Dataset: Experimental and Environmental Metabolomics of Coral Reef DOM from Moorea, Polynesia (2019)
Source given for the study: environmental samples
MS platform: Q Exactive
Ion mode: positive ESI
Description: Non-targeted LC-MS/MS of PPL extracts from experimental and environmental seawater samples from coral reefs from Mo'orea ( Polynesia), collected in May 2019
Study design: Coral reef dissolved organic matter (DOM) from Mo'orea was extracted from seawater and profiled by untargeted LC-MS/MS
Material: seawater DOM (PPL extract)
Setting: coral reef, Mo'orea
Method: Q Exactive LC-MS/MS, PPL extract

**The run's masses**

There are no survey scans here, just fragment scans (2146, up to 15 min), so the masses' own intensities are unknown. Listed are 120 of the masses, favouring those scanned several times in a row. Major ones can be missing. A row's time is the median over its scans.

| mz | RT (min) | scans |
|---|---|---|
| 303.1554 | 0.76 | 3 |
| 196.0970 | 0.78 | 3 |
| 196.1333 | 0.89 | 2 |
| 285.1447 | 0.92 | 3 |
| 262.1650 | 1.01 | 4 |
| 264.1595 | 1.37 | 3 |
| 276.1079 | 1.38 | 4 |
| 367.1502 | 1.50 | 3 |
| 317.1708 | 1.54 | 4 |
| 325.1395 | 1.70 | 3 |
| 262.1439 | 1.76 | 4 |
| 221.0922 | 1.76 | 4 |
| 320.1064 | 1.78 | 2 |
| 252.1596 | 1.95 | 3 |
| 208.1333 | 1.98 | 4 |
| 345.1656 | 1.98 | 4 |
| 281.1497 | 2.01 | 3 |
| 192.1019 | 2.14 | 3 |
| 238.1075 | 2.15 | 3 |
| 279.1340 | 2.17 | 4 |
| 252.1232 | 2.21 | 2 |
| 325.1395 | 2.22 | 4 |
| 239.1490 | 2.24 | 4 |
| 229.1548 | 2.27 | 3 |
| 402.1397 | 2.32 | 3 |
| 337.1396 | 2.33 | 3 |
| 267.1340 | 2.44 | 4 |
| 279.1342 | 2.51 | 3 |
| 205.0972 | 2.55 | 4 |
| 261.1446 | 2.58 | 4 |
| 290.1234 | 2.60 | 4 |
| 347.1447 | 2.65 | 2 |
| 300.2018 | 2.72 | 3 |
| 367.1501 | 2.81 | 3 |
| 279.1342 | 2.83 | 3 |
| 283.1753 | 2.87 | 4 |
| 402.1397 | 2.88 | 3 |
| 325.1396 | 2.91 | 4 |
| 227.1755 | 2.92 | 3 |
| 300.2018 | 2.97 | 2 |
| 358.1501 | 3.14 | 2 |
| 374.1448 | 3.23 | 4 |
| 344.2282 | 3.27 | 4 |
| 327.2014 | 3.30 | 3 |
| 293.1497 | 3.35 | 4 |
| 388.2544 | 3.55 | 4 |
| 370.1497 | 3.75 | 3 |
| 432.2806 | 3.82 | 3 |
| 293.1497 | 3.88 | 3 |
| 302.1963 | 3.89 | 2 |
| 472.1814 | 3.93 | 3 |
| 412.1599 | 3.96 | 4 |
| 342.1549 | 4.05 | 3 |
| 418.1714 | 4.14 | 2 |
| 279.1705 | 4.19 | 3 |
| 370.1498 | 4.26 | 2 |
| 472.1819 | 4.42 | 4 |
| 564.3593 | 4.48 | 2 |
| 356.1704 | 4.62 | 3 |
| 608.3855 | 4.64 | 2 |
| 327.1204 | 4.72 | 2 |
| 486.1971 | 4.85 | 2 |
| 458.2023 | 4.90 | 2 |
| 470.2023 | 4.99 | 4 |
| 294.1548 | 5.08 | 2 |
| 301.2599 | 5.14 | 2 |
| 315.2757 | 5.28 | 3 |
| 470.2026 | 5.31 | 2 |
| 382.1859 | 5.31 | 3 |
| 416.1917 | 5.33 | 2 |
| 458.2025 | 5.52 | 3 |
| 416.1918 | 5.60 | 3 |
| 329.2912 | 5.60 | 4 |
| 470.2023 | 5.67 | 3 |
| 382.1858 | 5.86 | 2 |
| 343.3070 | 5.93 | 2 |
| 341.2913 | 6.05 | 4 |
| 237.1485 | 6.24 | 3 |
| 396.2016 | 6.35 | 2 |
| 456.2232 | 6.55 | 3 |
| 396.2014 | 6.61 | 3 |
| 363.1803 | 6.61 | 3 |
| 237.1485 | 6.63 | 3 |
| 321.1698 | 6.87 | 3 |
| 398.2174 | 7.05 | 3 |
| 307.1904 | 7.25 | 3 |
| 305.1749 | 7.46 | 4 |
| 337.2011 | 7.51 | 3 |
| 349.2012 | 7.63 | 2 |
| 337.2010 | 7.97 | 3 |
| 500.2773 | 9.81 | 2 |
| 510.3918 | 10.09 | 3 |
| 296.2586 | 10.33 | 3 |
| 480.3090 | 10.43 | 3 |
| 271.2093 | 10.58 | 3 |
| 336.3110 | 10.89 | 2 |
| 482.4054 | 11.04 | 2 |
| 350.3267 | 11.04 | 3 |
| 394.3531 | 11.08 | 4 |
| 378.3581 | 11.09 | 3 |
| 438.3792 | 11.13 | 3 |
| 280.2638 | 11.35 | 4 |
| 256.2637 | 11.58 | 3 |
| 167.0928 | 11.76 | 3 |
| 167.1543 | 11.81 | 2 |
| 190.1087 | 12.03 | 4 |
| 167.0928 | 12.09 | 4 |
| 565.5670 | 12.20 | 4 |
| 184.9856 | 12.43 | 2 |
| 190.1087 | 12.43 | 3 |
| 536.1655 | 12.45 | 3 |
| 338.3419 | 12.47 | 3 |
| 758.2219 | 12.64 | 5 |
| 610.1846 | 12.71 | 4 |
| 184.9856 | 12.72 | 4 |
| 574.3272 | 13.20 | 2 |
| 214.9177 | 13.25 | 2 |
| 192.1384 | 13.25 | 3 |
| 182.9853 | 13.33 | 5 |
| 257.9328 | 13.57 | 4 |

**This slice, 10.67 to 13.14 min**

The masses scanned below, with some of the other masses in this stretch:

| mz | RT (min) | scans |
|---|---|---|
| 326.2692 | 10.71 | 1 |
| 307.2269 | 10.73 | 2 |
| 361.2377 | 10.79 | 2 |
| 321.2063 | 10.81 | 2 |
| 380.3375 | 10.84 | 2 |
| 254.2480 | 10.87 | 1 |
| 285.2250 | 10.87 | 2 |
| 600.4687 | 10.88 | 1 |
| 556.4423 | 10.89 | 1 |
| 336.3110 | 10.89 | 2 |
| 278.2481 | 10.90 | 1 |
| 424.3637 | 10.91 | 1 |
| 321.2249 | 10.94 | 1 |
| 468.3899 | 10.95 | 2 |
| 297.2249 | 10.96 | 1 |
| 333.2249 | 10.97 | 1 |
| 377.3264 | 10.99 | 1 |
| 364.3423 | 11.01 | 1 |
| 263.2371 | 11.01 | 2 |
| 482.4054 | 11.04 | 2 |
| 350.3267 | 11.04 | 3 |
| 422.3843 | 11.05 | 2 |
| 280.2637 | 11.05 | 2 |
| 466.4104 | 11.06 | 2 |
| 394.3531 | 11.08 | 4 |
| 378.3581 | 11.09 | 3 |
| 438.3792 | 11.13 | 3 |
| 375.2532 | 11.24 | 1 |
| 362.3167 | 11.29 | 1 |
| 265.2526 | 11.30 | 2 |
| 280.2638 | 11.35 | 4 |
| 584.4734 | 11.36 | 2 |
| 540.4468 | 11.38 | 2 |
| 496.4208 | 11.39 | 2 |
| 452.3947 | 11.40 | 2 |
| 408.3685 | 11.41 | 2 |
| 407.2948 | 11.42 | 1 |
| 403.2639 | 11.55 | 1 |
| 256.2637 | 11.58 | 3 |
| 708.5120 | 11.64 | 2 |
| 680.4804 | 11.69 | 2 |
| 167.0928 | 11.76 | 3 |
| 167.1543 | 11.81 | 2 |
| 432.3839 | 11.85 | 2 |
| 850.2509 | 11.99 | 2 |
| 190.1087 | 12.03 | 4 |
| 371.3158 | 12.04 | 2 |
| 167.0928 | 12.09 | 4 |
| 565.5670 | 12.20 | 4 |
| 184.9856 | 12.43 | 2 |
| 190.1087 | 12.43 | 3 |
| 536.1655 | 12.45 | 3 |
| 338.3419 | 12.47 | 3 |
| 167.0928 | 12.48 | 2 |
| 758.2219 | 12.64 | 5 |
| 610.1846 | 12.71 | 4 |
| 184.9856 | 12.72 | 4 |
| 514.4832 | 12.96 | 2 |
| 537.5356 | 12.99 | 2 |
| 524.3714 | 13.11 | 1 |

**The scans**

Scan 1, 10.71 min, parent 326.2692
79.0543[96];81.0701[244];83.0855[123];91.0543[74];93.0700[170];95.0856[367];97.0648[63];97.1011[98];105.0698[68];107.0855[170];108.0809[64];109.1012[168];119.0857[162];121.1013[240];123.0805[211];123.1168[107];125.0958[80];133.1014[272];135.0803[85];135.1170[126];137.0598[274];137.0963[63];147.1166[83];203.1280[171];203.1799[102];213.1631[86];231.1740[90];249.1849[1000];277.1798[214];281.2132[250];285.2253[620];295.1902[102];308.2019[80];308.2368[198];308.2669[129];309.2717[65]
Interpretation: Best ion formula, uncertain: C19H36NO3+. (p = 0.84).
Peak formulas, by exact mass: 79.0543 = C6H7+ | 81.0701 = C6H9+ | 83.0855 = C6H11+ | 91.0543 = C7H7+ | 93.0700 = C7H9+ | 95.0856 = C7H11+ | 97.0648 = C6H9O+ | 97.1011 = C7H13+ | 105.0698 = C8H9+ | 107.0855 = C8H11+ | 108.0809 = C7H10N+ | 109.1012 = C8H13+ | 119.0857 = C9H11+ | 121.1013 = C9H13+ | 123.0805 = C8H11O+ | 123.1168 = C9H15+ | 125.0958 = C8H13O+ | 133.1014 = C10H13+ | 135.0803 = C9H11O+ | 135.1170 = C10H15+ (loss of C9H21NO3) | 137.0598 = C8H9O2+ | 137.0963 = C9H13O+ (loss of C10H23NO2) | 147.1166 = C11H15+ | 213.1631 = C16H21+ | 231.1740 = C16H23O+ | 249.1849 = C16H25O2+

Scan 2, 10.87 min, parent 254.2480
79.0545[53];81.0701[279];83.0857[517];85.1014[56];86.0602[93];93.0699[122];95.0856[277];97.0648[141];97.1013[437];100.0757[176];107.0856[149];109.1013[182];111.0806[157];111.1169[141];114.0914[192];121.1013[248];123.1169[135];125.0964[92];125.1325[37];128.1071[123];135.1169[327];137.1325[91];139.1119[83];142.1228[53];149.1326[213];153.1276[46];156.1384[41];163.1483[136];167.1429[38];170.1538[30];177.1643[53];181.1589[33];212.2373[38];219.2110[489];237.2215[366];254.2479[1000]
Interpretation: Likely formula C16H31NO ([M+H]+, ion C16H32NO+). (p = 0.74). Likely class: Fatty Acyls.
Peak formulas, by exact mass: 79.0545 = C6H7+ | 81.0701 = C6H9+ (loss of C10H23NO) | 83.0857 = C6H11+ (loss of C10H21NO) | 85.1014 = C6H13+ (loss of C10H19NO) | 86.0602 = C4H8NO+ (loss of C12H24) | 93.0699 = C7H9+ | 95.0856 = C7H11+ (loss of C9H21NO) | 97.0648 = C6H9O+ (loss of C10H23N) | 97.1013 = C7H13+ (loss of C9H19NO) | 100.0757 = C5H10NO+ (loss of C11H22) | 107.0856 = C8H11+ | 109.1013 = C8H13+ (loss of C8H19NO) | 111.0806 = C7H11O+ (loss of C9H21N) | 111.1169 = C8H15+ (loss of C8H17NO) | 114.0914 = C6H12NO+ (loss of C10H20) | 121.1013 = C9H13+ | 123.1169 = C9H15+ (loss of C7H17NO) | 125.0964 = C8H13O+ (loss of C8H19N) | 125.1325 = C9H17+ (loss of C7H15NO) | 128.1071 = C7H14NO+ (loss of C9H18) | 135.1169 = C10H15+ | 137.1325 = C10H17+ (loss of C6H15NO) | 139.1119 = C9H15O+ (loss of C7H17N) | 142.1228 = C8H16NO+ (loss of C8H16) | 153.1276 = C10H17O+ (loss of C6H15N) | 156.1384 = C9H18NO+ (loss of C7H14) | 167.1429 = C11H19O+ (loss of C5H13N) | 170.1538 = C10H20NO+ (loss of C6H12) | 177.1643 = C13H21+ | 181.1589 = C12H21O+ (loss of C4H11N) | 212.2373 = C14H30N+ (loss of C2H2O) | 219.2110 = C16H27+ (loss of H2O + NH3) | 237.2215 = C16H29O+ (loss of NH3) | 254.2479 = precursor

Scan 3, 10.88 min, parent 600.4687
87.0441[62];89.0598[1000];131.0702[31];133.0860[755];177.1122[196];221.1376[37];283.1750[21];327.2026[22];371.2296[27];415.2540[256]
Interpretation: Likely Polidocanol, CCCCCCCCCCCCOCCOCCOCCOCCOCCOCCOCCOCCOCCO or a close isomer (C30H62O10, [M+NH4]+). (p = 0.86). Likely class: Organooxygen compounds.
Peak formulas, by exact mass: 87.0441 = C4H7O2+ | 89.0598 = C4H9O2+ | 133.0860 = C6H13O3+ | 177.1122 = C8H17O4+ | 415.2540 = C18H39O10+ (loss of C12H27N)

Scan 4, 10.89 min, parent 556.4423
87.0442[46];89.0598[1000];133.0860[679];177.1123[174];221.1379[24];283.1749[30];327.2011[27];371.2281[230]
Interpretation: Likely Octaethylene glycol monododecyl ether, CCCCCCCCCCCCOCCOCCOCCOCCOCCOCCOCCOCCO or a close isomer (C28H58O9, [M+NH4]+). (p = 0.74). Likely class: Organooxygen compounds.
Peak formulas, by exact mass: 87.0442 = C4H7O2+ | 89.0598 = C4H9O2+ | 133.0860 = C6H13O3+ | 177.1123 = C8H17O4+ | 371.2281 = C16H35O9+ (loss of C12H27N)

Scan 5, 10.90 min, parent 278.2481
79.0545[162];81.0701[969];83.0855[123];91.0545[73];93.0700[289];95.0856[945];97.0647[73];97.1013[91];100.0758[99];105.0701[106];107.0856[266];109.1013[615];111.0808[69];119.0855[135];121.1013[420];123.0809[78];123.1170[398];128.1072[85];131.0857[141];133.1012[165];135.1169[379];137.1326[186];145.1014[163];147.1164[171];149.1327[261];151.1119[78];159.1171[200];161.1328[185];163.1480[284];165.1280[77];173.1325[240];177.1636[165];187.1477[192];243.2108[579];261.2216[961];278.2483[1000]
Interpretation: Likely the lipid FA 18:3 amide (C18H31NO, [M+H]+). (p = 0.76).
Peak formulas, by exact mass: 79.0545 = C6H7+ (loss of C12H25NO) | 81.0701 = C6H9+ (loss of C12H23NO) | 83.0855 = C6H11+ (loss of C12H21NO) | 91.0545 = C7H7+ (loss of C11H25NO) | 93.0700 = C7H9+ (loss of C11H23NO) | 95.0856 = C7H11+ (loss of C11H21NO) | 97.0647 = C6H9O+ (loss of C12H23N) | 97.1013 = C7H13+ (loss of C11H19NO) | 100.0758 = C5H10NO+ (loss of C13H22) | 105.0701 = C8H9+ (loss of C10H23NO) | 107.0856 = C8H11+ (loss of C10H21NO) | 109.1013 = C8H13+ (loss of C10H19NO) | 111.0808 = C7H11O+ (loss of C11H21N) | 119.0855 = C9H11+ (loss of C9H21NO) | 121.1013 = C9H13+ (loss of C9H19NO) | 123.0809 = C8H11O+ (loss of C10H21N) | 123.1170 = C9H15+ (loss of C9H17NO) | 128.1072 = C7H14NO+ (loss of C11H18) | 131.0857 = C10H11+ | 133.1012 = C10H13+ (loss of C8H19NO) | 135.1169 = C10H15+ (loss of C8H17NO) | 137.1326 = C10H17+ (loss of C8H15NO) | 145.1014 = C11H13+ | 147.1164 = C11H15+ (loss of C7H17NO) | 149.1327 = C11H17+ (loss of C7H15NO) | 151.1119 = C10H15O+ (loss of C8H17N) | 161.1328 = C12H17+ (loss of C6H15NO) | 163.1480 = C12H19+ (loss of C6H13NO) | 165.1280 = C11H17O+ (loss of C7H15N) | 177.1636 = C13H21+ (loss of C5H11NO) | 243.2108 = C18H27+ (loss of H2O + NH3) | 261.2216 = C18H29O+ (loss of NH3) | 278.2483 = precursor

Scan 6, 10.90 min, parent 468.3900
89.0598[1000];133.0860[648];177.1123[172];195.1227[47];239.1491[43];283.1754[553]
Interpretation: Likely formula C24H50O7 ([M+NH4]+, ion C24H54NO7+). (p = 0.84). Likely class: Organooxygen compounds.
Peak formulas, by exact mass: 195.1227 = C8H19O5+ | 239.1491 = C10H23O6+ | 283.1754 = C12H27O7+ (loss of C12H27N)
Chance of each structure for C24H50O7 [M+NH4]+: 0.38 Hexaethylene glycol monododecyl ether, CCCCCCCCCCCCOCCOCCOCCOCCOCCOCCO | 0.05 CCCCCCCCCCC(C)OCCOCCOCCOCCOCCOCCO (in silico) | 0.57 none of these

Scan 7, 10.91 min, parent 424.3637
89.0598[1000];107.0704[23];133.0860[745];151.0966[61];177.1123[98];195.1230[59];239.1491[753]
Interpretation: Likely Laureth-5, CCCCCCCCCCCCOCCOCCOCCOCCOCCO or a close isomer (C22H46O6, [M+NH4]+). (p = 0.80). Likely class: Organooxygen compounds.
Peak formulas, by exact mass: 151.0966 = C6H15O4+ | 195.1230 = C8H19O5+ | 239.1491 = C10H23O6+ (loss of C12H27N)

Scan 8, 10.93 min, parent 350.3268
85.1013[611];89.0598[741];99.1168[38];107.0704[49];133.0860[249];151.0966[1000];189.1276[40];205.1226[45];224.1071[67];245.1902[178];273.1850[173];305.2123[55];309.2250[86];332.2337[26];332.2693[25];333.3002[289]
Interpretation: Tentatively 2-[2-(2-tridecoxyethoxy)ethoxy]ethanol, CCCCCCCCCCCCCOCCOCCOCCO or a related isomer (C19H40O4, [M+NH4]+). (p = 0.55). Likely class: Organooxygen compounds.
Peak formulas, by exact mass: 85.1013 = C6H13+ | 107.0704 = C4H11O3+ | 151.0966 = C6H15O4+ (loss of C13H29N) | 333.3002 = C19H41O4+ (loss of NH3)

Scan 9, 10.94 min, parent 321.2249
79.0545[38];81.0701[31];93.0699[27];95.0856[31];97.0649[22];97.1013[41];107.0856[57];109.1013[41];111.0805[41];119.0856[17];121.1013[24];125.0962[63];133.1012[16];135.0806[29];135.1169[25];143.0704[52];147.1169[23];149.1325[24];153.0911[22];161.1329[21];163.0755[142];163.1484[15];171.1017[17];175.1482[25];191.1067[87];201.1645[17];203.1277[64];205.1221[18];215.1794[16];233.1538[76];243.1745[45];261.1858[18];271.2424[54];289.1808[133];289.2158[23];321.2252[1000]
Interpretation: Fragments with one fitting formula: 163.1484 C12H19+, 161.1329 C12H17+, 149.1325 C11H17+, 147.1169 C11H15+, 135.1169 C10H15+, 135.0806 C9H11O+, 133.1012 C10H13+, 125.0962 C8H13O+, 121.1013 C9H13+, 119.0856 C9H11+, 111.0805 C7H11O+, 109.1013 C8H13+, 107.0856 C8H11+, 97.1013 C7H13+, 97.0649 C6H9O+, 95.0856 C7H11+, 93.0699 C7H9+, 81.0701 C6H9+, 79.0545 C6H7+. No confident formula. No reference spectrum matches.

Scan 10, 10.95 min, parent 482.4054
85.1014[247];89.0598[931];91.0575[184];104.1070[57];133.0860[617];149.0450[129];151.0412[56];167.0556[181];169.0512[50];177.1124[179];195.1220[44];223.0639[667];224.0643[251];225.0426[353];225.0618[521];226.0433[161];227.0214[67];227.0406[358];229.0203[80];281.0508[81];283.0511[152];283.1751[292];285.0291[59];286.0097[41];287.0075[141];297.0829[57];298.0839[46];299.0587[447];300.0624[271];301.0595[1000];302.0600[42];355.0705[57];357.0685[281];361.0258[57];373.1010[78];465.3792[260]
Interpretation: Likely formula C25H52O7 ([M+NH4]+, ion C25H56NO7+).

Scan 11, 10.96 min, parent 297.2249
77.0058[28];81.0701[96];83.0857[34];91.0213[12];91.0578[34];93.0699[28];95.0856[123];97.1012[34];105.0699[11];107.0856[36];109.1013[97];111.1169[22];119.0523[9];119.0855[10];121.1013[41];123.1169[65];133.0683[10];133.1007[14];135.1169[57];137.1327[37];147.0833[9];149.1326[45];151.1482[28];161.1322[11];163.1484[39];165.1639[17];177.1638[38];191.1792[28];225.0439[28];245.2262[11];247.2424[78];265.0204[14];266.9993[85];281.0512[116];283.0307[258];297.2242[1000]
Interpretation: Fragments with one fitting formula: 165.1639 C12H21+, 163.1484 C12H19+, 151.1482 C11H19+, 149.1326 C11H17+, 137.1327 C10H17+, 135.1169 C10H15+, 123.1169 C9H15+, 121.1013 C9H13+, 111.1169 C8H15+, 109.1013 C8H13+, 107.0856 C8H11+, 97.1012 C7H13+, 95.0856 C7H11+, 93.0699 C7H9+, 83.0857 C6H11+, 81.0701 C6H9+. No confident formula. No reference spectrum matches.

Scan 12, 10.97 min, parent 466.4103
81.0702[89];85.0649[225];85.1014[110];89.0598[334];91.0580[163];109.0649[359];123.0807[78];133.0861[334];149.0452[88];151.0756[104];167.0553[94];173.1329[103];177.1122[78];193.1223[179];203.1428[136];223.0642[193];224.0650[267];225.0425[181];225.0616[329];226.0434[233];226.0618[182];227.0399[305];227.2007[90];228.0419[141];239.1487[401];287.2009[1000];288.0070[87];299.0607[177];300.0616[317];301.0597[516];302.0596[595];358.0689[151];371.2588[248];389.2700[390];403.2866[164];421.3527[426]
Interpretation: Composition C25H56NO6+; not identified further. A better scan would help confirm this.

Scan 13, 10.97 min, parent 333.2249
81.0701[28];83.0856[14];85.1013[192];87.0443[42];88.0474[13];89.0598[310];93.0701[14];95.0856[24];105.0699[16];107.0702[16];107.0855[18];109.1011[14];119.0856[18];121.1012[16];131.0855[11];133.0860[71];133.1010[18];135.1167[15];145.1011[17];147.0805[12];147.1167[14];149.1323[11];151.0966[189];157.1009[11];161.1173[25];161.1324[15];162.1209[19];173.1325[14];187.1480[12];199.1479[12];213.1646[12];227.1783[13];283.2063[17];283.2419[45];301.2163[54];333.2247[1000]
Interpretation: Fragments with one fitting formula: 151.0966 C6H15O4+, 145.1011 C11H13+, 133.1010 C10H13+, 133.0860 C6H13O3+, 121.1012 C9H13+, 119.0856 C9H11+, 107.0855 C8H11+, 107.0702 C4H11O3+, 105.0699 C8H9+, 95.0856 C7H11+, 89.0598 C4H9O2+, 87.0443 C4H7O2+, 85.1013 C6H13+, 81.0701 C6H9+. Commonly read as 133.0860 (polyethylene glycol unit), 89.0598 (polyethylene glycol unit), though other structures fit. No confident formula. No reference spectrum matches.

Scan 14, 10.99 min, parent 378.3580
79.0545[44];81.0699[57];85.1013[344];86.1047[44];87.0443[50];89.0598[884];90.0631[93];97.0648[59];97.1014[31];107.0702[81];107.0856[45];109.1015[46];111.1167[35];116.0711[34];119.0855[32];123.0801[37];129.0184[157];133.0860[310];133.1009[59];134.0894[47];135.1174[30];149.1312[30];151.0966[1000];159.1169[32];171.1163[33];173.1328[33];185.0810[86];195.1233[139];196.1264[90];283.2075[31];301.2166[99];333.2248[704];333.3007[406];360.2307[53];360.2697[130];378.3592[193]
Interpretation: Tentatively 2-[2-(2-pentadecoxyethoxy)ethoxy]ethanol, CCCCCCCCCCCCCCCOCCOCCOCCO or a related isomer (C21H44O4, [M+NH4]+). (p = 0.51).
Peak formulas, by exact mass: 79.0545 = C6H7+ | 81.0699 = C6H9+ | 85.1013 = C6H13+ | 87.0443 = C4H7O2+ | 97.0648 = C6H9O+ | 107.0702 = C4H11O3+ | 107.0856 = C8H11+ | 109.1015 = C8H13+ | 133.1009 = C10H13+ | 151.0966 = C6H15O4+ | 333.3007 = C19H41O4+ (loss of C2H7N) | 378.3592 = precursor
Chance of each structure for C21H44O4 [M+NH4]+: 0.23 2-[2-(2-pentadecoxyethoxy)ethoxy]ethanol, CCCCCCCCCCCCCCCOCCOCCOCCO | 0.77 none of these

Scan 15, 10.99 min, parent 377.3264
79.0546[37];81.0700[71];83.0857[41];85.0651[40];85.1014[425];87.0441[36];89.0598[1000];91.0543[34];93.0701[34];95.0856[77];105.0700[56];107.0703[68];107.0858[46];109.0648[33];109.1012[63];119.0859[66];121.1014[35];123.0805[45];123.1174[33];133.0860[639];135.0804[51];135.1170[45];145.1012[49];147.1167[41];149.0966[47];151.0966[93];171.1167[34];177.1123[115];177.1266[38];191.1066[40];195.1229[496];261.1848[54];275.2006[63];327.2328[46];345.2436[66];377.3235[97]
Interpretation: Tentatively 2-[2-[2-(2-tridecoxyethoxy)ethoxy]ethoxy]ethanol, CCCCCCCCCCCCCOCCOCCOCCOCCO or a related isomer (C21H44O5, [M+H]+). (p = 0.60). Likely class: Organooxygen compounds.
Peak formulas, by exact mass: 81.0700 = C6H9+ | 83.0857 = C6H11+ | 85.1014 = C6H13+ | 95.0856 = C7H11+ | 105.0700 = C8H9+ | 107.0703 = C4H11O3+ | 107.0858 = C8H11+ | 109.1012 = C8H13+ | 119.0859 = C9H11+ | 123.0805 = C8H11O+ | 135.0804 = C9H11O+ | 135.1170 = C10H15+ | 145.1012 = C11H13+ | 147.1167 = C11H15+ | 149.0966 = C10H13O+ | 151.0966 = C6H15O4+ | 195.1229 = C8H19O5+ (loss of C13H26) | 377.3235 = precursor

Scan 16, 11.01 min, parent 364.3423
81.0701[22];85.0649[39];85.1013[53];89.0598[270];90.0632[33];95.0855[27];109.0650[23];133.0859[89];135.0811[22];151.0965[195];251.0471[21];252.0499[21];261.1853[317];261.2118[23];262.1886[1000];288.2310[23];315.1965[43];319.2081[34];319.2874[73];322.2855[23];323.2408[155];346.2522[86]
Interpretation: Best ion formula, uncertain: C20H46NO4+. A better scan would help confirm this. Some main peaks are unassigned, so the spectrum may be mixed.

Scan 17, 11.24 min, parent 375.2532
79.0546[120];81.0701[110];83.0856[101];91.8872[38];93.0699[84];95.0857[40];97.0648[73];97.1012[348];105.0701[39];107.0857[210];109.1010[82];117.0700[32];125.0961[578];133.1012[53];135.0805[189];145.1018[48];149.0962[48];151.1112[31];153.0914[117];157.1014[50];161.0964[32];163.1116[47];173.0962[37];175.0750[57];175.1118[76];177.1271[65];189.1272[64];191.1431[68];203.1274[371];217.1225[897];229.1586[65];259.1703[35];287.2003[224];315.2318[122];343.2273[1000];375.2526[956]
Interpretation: Composition C23H35O4+; not identified further. (p = 0.99).
Peak formulas, by exact mass: 79.0546 = C6H7+ | 81.0701 = C6H9+ | 83.0856 = C6H11+ | 93.0699 = C7H9+ | 95.0857 = C7H11+ | 97.0648 = C6H9O+ | 97.1012 = C7H13+ | 107.0857 = C8H11+ | 109.1010 = C8H13+ | 125.0961 = C8H13O+ | 133.1012 = C10H13+ | 135.0805 = C9H11O+ | 145.1018 = C11H13+ | 149.0962 = C10H13O+ | 153.0914 = C9H13O2+ | 157.1014 = C12H13+ | 163.1116 = C11H15O+ | 175.0750 = C11H11O2+ | 175.1118 = C12H15O+ | 177.1271 = C12H17O+ (loss of C11H18O3) | 189.1272 = C13H17O+ (loss of C10H18O3) | 191.1431 = C13H19O+ (loss of C10H16O3) | 203.1274 = C10H19O4+ (loss of C13H16) | 217.1225 = C14H17O2+ (loss of C9H18O2) | 229.1586 = C16H21O+ (loss of C7H14O3) | 287.2003 = C19H27O2+ (loss of C4H8O2) | 315.2318 = C21H31O2+ (loss of C2H4O2) | 343.2273 = C22H31O3+ (loss of CH4O) | 375.2526 = precursor

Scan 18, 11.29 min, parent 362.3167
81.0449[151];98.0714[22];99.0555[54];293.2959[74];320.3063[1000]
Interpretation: Ion C22H40N3O+; neutral C22H39N3O, RDBE 5; structure open.
Peak formulas, by exact mass: 81.0449 = C4H5N2+ | 99.0555 = C4H7N2O+ | 293.2959 = C19H37N2+ (loss of C3H3NO) | 320.3063 = C20H38N3+ (loss of C2H2O)

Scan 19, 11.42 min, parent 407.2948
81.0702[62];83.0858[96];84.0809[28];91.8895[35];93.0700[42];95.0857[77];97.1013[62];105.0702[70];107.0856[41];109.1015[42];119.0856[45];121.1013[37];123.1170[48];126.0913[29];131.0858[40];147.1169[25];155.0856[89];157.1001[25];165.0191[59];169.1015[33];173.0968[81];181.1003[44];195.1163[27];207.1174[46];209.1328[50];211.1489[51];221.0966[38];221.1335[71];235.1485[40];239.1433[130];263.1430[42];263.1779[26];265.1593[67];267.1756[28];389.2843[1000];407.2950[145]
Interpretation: Best ion formula, uncertain: C28H39O2+. (p = 0.82).
Peak formulas, by exact mass: 81.0702 = C6H9+ | 83.0858 = C6H11+ | 93.0700 = C7H9+ | 95.0857 = C7H11+ | 97.1013 = C7H13+ | 105.0702 = C8H9+ | 107.0856 = C8H11+ | 109.1015 = C8H13+ | 119.0856 = C9H11+ | 123.1170 = C9H15+ | 131.0858 = C10H11+ | 155.0856 = C12H11+ | 173.0968 = C12H13O+ | 181.1003 = C14H13+ | 207.1174 = C16H15+ | 209.1328 = C16H17+ (loss of C12H22O2) | 211.1489 = C16H19+ (loss of C12H20O2) | 221.1335 = C17H17+ (loss of C11H22O2) | 239.1433 = C17H19O+ (loss of C11H20O) | 263.1430 = C19H19O+ (loss of C9H20O) | 265.1593 = C19H21O+ (loss of C9H18O) | 389.2843 = C28H37O+ (loss of H2O) | 407.2950 = precursor

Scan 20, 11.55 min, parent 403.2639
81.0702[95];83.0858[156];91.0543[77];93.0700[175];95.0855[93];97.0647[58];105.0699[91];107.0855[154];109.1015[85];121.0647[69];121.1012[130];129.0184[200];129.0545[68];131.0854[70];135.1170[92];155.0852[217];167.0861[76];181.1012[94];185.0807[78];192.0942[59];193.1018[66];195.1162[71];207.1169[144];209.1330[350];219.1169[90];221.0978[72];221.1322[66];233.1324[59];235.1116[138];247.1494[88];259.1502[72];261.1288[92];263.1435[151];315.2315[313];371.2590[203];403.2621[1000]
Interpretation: Fragments with one fitting formula: 167.0861 C13H11+, 155.0852 C12H11+, 135.1170 C10H15+, 131.0854 C10H11+, 129.0545 C6H9O3+, 129.0184 C5H5O4+, 121.1012 C9H13+, 121.0647 C8H9O+, 109.1015 C8H13+, 107.0855 C8H11+, 105.0699 C8H9+, 97.0647 C6H9O+, 95.0855 C7H11+, 93.0700 C7H9+, 91.0543 C7H7+, 83.0858 C6H11+, 81.0702 C6H9+. Commonly read as 91.0543 (benzyl or tropylium), though other structures fit. Tentative formulas, best first: C28H35O2+, score 0.35. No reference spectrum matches.

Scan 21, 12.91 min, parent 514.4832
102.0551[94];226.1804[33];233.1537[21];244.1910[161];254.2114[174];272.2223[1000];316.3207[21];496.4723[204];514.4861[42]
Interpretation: Likely formula C31H63NO4 ([M+H]+, ion C31H64NO4+). (p = 0.71).
Peak formulas, by exact mass: 102.0551 = C4H8NO2+ | 244.1910 = C13H26NO3+ | 254.2114 = C15H28NO2+ | 272.2223 = C15H30NO3+ | 496.4723 = C31H62NO3+ (loss of H2O) | 514.4861 = precursor

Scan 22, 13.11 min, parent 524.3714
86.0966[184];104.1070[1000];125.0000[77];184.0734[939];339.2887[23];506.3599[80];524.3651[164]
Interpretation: LPC 18:0, C26H54NO7P, [M+H]+; lysophosphatidylcholine by its class-specific fragments. The spectrum gives chain length, not branching or attachment site.
Peak formulas, by exact mass: 86.0966 = C5H12N+ | 104.1070 = C5H14NO+ | 125.0000 = C2H6O4P+ | 184.0734 = C5H15NO4P+ | 506.3599 = C26H53NO6P+ (loss of H2O)

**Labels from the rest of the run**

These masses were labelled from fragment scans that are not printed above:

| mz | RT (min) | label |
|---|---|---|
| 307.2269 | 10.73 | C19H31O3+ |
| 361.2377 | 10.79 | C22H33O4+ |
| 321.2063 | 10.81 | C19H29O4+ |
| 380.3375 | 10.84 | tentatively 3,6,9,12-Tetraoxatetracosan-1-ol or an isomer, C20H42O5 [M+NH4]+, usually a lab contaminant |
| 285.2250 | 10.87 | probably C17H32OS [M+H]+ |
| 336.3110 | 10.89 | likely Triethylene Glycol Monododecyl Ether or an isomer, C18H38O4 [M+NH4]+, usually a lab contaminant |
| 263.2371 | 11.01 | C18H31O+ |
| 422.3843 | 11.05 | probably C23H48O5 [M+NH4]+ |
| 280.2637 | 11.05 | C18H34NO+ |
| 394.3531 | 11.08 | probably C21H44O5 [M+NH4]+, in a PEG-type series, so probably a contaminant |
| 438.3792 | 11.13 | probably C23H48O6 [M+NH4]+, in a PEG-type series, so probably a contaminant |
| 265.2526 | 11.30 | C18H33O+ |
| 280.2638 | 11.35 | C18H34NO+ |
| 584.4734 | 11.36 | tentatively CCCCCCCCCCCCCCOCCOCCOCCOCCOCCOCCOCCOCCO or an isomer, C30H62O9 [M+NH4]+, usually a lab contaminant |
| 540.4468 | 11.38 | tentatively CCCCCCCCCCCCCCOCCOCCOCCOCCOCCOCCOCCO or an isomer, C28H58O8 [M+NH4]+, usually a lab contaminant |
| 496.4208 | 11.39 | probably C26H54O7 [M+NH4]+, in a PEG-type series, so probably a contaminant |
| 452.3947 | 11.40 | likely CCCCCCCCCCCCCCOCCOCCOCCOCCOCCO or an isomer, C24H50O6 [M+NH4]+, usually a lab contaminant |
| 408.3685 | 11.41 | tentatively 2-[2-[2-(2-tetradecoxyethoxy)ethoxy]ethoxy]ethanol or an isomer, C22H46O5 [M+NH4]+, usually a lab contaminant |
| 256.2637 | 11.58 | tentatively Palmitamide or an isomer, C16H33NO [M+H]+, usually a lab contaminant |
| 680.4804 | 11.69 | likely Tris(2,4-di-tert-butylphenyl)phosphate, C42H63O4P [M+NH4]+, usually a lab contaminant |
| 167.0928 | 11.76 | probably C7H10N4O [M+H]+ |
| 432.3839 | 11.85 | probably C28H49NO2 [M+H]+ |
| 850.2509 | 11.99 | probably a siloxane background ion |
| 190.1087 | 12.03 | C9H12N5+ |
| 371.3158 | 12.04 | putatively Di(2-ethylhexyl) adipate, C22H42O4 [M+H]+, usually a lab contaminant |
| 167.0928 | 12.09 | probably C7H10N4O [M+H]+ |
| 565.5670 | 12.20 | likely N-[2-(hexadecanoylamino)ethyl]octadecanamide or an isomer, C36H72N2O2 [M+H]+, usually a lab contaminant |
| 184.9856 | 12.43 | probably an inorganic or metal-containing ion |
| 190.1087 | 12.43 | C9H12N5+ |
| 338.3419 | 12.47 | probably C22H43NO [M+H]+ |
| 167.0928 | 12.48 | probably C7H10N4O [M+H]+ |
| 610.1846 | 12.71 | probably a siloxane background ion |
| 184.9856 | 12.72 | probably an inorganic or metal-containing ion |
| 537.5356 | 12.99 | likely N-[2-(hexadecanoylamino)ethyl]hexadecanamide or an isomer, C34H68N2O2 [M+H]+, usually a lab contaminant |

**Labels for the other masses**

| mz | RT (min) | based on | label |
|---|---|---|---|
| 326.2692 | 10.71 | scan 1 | tentatively C19H36NO3+, in a PEG-type series, so probably a contaminant |
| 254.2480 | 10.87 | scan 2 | probably C16H31NO [M+H]+ |
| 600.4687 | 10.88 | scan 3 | likely Polidocanol or an isomer, C30H62O10 [M+NH4]+, usually a lab contaminant |
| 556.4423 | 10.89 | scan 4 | likely Octaethylene glycol monododecyl ether or an isomer, C28H58O9 [M+NH4]+, usually a lab contaminant |
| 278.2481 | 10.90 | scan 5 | likely FA 18:3 amide, C18H31NO [M+H]+ |
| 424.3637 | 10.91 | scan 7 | likely Laureth-5 or an isomer, C22H46O6 [M+NH4]+, usually a lab contaminant |
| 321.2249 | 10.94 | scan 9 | no label |
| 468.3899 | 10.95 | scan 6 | probably C24H50O7 [M+NH4]+, in a PEG-type series, so probably a contaminant |
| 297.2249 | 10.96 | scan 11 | no label |
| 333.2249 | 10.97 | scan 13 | no label |
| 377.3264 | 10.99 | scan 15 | tentatively 2-[2-[2-(2-tridecoxyethoxy)ethoxy]ethoxy]ethanol or an isomer, C21H44O5 [M+H]+, usually a lab contaminant |
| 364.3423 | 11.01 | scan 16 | tentatively C20H46NO4+ (the spectrum may be mixed), in a PEG-type series, so probably a contaminant |
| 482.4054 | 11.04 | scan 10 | probably C25H52O7 [M+NH4]+, in a PEG-type series, so probably a contaminant |
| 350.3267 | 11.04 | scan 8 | tentatively 2-[2-(2-tridecoxyethoxy)ethoxy]ethanol or an isomer, C19H40O4 [M+NH4]+, usually a lab contaminant |
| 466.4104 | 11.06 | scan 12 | probably C25H56NO6+ |
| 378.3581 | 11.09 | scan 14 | tentatively 2-[2-(2-pentadecoxyethoxy)ethoxy]ethanol or an isomer, C21H44O4 [M+NH4]+, usually a lab contaminant |
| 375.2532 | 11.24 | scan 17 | C23H35O4+ |
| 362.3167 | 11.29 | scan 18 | C22H40N3O+ |
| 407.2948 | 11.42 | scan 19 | tentatively C28H39O2+ |
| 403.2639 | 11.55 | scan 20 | no label |
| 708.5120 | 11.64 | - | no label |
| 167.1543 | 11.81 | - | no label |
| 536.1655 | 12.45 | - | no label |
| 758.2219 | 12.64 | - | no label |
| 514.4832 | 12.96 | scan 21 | probably C31H63NO4 [M+H]+ |
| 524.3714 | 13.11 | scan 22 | LPC 18:0, C26H54NO7P [M+H]+ |